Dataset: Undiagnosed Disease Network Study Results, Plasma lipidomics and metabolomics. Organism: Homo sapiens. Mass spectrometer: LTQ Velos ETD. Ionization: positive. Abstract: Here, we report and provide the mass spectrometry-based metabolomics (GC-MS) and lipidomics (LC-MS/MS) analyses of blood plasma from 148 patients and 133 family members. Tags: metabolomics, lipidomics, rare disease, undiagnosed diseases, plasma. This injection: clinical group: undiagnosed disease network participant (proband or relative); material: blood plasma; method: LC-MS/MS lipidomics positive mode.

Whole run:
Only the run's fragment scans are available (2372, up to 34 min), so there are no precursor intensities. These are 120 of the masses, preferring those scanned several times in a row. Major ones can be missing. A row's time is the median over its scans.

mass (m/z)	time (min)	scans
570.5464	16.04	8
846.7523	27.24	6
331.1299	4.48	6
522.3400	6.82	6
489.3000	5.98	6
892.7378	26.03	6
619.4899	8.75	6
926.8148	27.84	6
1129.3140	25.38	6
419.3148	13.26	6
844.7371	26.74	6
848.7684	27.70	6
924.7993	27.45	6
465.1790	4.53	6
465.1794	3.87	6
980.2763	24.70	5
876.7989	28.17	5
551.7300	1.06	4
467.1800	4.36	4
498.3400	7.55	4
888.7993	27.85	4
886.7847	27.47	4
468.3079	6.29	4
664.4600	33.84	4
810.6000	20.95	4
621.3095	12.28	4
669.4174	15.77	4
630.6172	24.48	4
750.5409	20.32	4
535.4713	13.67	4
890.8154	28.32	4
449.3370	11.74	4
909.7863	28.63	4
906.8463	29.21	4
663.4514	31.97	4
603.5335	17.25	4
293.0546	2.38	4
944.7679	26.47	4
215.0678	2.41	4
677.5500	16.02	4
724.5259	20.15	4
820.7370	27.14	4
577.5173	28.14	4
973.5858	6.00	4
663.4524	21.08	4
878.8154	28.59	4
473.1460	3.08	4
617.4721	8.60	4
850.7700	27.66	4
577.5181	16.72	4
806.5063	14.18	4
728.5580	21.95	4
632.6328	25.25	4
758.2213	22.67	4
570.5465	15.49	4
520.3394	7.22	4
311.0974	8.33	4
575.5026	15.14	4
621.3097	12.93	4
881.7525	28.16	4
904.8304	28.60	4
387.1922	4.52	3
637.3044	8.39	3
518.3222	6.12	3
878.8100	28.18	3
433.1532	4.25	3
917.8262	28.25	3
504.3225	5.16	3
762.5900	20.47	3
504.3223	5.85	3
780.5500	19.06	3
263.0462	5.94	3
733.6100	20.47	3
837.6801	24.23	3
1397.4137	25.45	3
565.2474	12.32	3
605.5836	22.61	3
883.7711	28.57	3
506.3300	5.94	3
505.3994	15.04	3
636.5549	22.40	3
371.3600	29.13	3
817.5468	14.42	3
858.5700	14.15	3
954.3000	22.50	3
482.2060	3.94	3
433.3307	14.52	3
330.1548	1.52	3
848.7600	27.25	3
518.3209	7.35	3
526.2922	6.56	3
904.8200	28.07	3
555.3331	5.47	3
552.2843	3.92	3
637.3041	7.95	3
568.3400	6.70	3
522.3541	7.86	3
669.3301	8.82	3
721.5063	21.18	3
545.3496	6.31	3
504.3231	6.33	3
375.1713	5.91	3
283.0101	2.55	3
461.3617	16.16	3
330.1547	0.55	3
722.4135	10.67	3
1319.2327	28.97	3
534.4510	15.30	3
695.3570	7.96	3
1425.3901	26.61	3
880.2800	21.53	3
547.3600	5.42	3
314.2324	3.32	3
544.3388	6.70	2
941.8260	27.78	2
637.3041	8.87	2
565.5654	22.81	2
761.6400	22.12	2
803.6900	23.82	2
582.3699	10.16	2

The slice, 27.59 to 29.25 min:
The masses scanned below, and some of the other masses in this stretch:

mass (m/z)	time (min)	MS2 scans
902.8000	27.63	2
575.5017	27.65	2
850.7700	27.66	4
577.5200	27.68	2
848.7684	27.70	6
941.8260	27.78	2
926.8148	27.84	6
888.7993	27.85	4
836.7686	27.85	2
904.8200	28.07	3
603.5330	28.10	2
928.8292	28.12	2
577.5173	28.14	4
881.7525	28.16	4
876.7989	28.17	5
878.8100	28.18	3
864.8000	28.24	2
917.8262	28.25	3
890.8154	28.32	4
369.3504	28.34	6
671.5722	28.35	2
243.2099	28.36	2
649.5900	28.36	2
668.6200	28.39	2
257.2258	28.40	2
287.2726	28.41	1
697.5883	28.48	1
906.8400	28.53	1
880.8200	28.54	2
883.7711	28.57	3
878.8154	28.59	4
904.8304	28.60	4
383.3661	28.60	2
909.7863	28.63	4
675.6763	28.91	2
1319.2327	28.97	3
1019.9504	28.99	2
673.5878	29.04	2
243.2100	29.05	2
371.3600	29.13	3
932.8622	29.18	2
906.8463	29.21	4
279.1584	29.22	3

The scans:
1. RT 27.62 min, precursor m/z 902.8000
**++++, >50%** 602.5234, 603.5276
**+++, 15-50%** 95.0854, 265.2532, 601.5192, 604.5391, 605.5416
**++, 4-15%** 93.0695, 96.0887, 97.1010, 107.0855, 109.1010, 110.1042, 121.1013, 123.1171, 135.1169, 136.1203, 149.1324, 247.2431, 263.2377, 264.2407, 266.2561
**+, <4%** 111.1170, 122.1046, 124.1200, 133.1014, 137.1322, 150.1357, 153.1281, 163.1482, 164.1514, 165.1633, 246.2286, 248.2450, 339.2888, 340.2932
Low-mass fragments fit 149.1324 C11H17+, 135.1169 C10H15+, 123.1171 C9H15+, 121.1013 C9H13+, 109.1010 C8H13+, 97.1010 C7H13+, 95.0854 C7H11+, 93.0695 C7H9+.

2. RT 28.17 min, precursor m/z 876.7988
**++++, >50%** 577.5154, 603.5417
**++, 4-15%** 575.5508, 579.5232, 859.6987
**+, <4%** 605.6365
Composition C55H106NO6+; not identified further. A better scan would help confirm this.

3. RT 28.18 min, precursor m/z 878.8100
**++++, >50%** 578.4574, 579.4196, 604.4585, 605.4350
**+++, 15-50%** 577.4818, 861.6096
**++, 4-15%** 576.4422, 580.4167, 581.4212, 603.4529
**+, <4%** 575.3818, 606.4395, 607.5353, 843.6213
Best ion formula, uncertain: C55H106NO6+. What was isolated is the M+2 isotope of that ion.

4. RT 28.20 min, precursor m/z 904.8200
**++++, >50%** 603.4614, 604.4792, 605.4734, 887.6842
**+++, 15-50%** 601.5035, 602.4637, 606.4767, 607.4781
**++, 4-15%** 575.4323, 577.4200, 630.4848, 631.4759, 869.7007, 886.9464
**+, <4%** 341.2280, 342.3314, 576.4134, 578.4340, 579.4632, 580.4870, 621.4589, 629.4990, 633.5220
Best ion formula, uncertain: C57H108NO6+. What was isolated is the M+2 isotope of that ion.

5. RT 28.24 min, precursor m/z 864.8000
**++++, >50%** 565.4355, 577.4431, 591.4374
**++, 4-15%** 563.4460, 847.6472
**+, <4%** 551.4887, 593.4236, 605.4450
Best ion formula, uncertain: C54H106NO6+. A better scan would help confirm this. Some main peaks are unassigned, so the spectrum may be mixed.

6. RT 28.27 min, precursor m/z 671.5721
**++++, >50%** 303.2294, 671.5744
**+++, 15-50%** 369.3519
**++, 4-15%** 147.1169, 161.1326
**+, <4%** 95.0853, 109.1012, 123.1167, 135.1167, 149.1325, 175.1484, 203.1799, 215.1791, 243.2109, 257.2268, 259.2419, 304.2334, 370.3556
Tentatively the lipid CE 18:2 (C45H76O2, [M+Na]+). Estimated probability 0.58.
Peaks: 671.5744: precursor; 369.3519: C27H45+; 303.2294: C18H32NaO2+; 161.1326: C12H17+; 147.1169: C11H15+

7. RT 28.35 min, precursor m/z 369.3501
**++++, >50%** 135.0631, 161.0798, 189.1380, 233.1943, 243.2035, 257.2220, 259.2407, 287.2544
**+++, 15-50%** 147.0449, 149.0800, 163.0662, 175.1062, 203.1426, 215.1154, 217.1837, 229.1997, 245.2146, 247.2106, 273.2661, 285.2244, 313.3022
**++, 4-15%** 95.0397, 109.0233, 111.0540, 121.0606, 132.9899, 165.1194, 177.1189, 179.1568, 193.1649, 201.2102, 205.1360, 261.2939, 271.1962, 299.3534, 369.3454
Best ion formula, uncertain: C27H45+. A better scan would help confirm this. Some main peaks are unassigned, so the spectrum may be mixed.

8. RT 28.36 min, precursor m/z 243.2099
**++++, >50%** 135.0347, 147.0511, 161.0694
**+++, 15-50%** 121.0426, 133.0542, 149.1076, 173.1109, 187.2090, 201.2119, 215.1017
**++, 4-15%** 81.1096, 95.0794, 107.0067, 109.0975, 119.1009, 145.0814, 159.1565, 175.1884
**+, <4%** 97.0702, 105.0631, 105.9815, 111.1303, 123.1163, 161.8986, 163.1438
Composition C18H27+; not identified further. A better scan would help confirm this. Some main peaks are unassigned, so the spectrum may be mixed.

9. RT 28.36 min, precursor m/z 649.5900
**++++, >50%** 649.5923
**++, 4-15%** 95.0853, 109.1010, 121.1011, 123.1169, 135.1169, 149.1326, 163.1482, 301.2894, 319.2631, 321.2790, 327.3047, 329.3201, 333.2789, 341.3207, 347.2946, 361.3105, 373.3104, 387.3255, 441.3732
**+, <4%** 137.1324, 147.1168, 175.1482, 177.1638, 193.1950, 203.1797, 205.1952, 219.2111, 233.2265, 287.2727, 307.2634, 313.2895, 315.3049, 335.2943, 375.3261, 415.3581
Elutes with scan 6, and the two masses fit one molecule, C45H76O2, as [M+Na]+ there and [M+H]+ here. The ion is then C45H77O2+.
Peaks: 649.5923: precursor; 441.3732: C30H49O2+; 415.3581: C28H47O2+; 387.3255: C26H43O2+; 375.3261: C25H43O2+; 373.3104: C25H41O2+; 361.3105: C24H41O2+; 347.2946: C23H39O2+; 341.3207: C25H41+; 335.2943: C22H39O2+; 333.2789: C22H37O2+; 329.3201: C24H41+; 327.3047: C24H39+; 321.2790: C21H37O2+; 319.2631: C21H35O2+; 315.3049: C23H39+; 313.2895: C23H37+; 307.2634: C20H35O2+; 301.2894: C22H37+; 287.2727: C21H35+; 233.2265: C17H29+; 219.2111: C16H27+; 205.1952: C15H25+; 203.1797: C15H23+; 193.1950: C14H25+; 177.1638: C13H21+; 175.1482: C13H19+; 163.1482: C12H19+; 149.1326: C11H17+; 147.1168: C11H15+; 137.1324: C10H17+; 135.1169: C10H15+; 123.1169: C9H15+; 121.1011: C9H13+; 109.1010: C8H13+; 95.0853: C7H11+

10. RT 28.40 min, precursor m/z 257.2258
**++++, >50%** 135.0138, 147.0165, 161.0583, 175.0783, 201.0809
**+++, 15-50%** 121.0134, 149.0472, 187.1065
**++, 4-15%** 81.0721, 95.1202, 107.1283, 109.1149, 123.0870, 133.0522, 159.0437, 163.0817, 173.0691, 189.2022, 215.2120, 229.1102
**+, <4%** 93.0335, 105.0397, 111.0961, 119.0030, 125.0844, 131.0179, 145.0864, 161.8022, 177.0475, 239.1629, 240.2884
Composition C19H29+; not identified further. A better scan would help confirm this. Some main peaks are unassigned, so the spectrum may be mixed.

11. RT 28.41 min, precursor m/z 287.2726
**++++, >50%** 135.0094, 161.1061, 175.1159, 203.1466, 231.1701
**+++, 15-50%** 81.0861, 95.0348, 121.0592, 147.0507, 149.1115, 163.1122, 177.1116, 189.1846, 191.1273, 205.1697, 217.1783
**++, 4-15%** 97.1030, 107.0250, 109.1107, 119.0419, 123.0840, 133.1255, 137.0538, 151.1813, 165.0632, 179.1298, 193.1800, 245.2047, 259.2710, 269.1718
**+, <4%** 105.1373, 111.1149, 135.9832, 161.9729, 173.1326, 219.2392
Composition C21H35+; not identified further. A better scan would help confirm this. Some main peaks are unassigned, so the spectrum may be mixed.

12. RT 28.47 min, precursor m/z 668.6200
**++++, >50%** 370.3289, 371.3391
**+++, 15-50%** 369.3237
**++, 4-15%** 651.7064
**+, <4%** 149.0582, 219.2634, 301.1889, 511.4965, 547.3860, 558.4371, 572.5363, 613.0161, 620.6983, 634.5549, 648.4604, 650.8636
Best ion formula, uncertain: C41H82NO5+. A better scan would help confirm this. Estimated probability 0.53.

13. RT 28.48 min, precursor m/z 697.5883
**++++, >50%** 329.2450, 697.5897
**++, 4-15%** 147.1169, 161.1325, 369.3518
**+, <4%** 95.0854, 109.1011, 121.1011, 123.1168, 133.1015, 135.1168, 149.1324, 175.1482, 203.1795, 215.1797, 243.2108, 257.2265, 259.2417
Likely formula C47H78O2 ([M+Na]+, ion C47H78NaO2+). Estimated probability 0.95.
Peaks: 697.5897: precursor; 369.3518: C27H45+; 329.2450: C20H34NaO2+; 161.1325: C12H17+; 147.1169: C11H15+

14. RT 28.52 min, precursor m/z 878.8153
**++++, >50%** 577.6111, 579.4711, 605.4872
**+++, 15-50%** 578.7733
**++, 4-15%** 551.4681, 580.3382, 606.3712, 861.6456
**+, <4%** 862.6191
Best ion formula, uncertain: C55H108NO6+. Some main peaks are unassigned, so the spectrum may be mixed.

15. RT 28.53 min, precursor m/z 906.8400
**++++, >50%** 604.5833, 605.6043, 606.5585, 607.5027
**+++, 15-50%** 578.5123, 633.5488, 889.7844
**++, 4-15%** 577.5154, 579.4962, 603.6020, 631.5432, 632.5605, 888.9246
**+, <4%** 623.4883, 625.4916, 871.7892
Best ion formula, uncertain: C57H110NO6+. What was isolated is the M+2 isotope of that ion.

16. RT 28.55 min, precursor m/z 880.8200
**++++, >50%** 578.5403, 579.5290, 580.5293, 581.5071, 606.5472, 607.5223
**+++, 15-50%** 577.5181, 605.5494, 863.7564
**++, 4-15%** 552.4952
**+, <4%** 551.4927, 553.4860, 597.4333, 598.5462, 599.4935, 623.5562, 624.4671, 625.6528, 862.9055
Best ion formula, uncertain: C55H108NO6+. What was isolated is the M+2 isotope of that ion.

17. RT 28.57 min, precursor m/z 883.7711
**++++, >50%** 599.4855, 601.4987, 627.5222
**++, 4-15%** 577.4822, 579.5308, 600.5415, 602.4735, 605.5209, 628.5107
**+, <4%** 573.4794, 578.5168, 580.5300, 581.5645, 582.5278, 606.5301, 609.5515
Best ion formula, uncertain: C55H104NaO6+. A better scan would help confirm this. Some main peaks are unassigned, so the spectrum may be mixed.

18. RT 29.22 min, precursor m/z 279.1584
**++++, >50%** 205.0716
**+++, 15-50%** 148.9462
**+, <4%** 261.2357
Best ion formula, uncertain: C16H23O4+. Some main peaks are unassigned, so the spectrum may be mixed.

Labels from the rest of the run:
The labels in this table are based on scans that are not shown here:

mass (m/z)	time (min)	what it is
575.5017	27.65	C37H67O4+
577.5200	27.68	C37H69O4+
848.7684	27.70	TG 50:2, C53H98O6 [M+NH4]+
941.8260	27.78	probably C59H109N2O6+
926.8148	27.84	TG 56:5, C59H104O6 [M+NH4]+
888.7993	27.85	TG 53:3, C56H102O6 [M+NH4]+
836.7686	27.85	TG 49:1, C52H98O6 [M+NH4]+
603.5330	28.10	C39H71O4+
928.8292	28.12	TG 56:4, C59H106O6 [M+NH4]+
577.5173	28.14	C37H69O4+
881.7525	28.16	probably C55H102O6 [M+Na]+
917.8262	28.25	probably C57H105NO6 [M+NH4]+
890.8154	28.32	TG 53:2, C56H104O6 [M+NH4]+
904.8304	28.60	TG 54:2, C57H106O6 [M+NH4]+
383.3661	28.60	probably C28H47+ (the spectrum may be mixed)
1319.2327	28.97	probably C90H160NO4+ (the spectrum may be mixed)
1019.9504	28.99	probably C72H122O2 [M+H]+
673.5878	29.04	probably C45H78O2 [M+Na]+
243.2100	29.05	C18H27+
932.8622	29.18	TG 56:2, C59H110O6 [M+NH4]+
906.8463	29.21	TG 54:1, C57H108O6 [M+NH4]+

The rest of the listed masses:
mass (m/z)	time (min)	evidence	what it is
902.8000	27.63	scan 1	unknown
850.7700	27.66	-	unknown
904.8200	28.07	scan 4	perhaps an isotope peak of C57H108NO6+
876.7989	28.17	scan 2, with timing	probably [M+NH4]+ of the molecule that gives 881.7525 (C55H102O6)
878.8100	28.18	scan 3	perhaps an isotope peak of C55H106NO6+
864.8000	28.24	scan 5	tentatively C54H106NO6+ (the spectrum may be mixed)
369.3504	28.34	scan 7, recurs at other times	tentatively C27H45+ (the spectrum may be mixed) (perhaps background, or a peak's tail)
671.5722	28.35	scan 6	tentatively CE 18:2, C45H76O2 [M+Na]+
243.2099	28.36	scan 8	probably C18H27+ (the spectrum may be mixed)
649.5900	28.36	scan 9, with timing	probably [M+H]+ of the molecule that gives 671.5722 (tentatively CE 18:2)
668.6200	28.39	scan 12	tentatively C41H82NO5+
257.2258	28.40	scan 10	probably C19H29+ (the spectrum may be mixed)
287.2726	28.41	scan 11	probably C21H35+ (the spectrum may be mixed)
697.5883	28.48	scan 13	probably C47H78O2 [M+Na]+
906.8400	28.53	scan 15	perhaps an isotope peak of C57H110NO6+
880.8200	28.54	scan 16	perhaps an isotope peak of C55H108NO6+
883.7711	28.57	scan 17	tentatively C55H104NaO6+ (the spectrum may be mixed)
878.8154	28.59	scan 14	tentatively C55H108NO6+ (the spectrum may be mixed)
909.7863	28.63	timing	probably [M+Na]+ of the molecule that gives 904.8304 (TG 54:2)
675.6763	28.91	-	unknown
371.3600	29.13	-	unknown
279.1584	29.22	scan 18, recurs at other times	tentatively C16H23O4+ (the spectrum may be mixed) (perhaps background, or a peak's tail)

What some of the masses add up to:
- At 28.16 min, 2 masses probably come from one molecule, C55H102O6: 881.7525 [M+Na]+ and 876.7989 [M+NH4]+.
- At 28.35 min, 2 masses probably come from one molecule, tentatively CE 18:2 (C45H76O2): 671.5722 [M+Na]+ and 649.5900 [M+H]+.
- At 28.60 min, 2 masses probably come from one molecule, TG 54:2 (C57H106O6): 904.8304 [M+NH4]+ and 909.7863 [M+Na]+.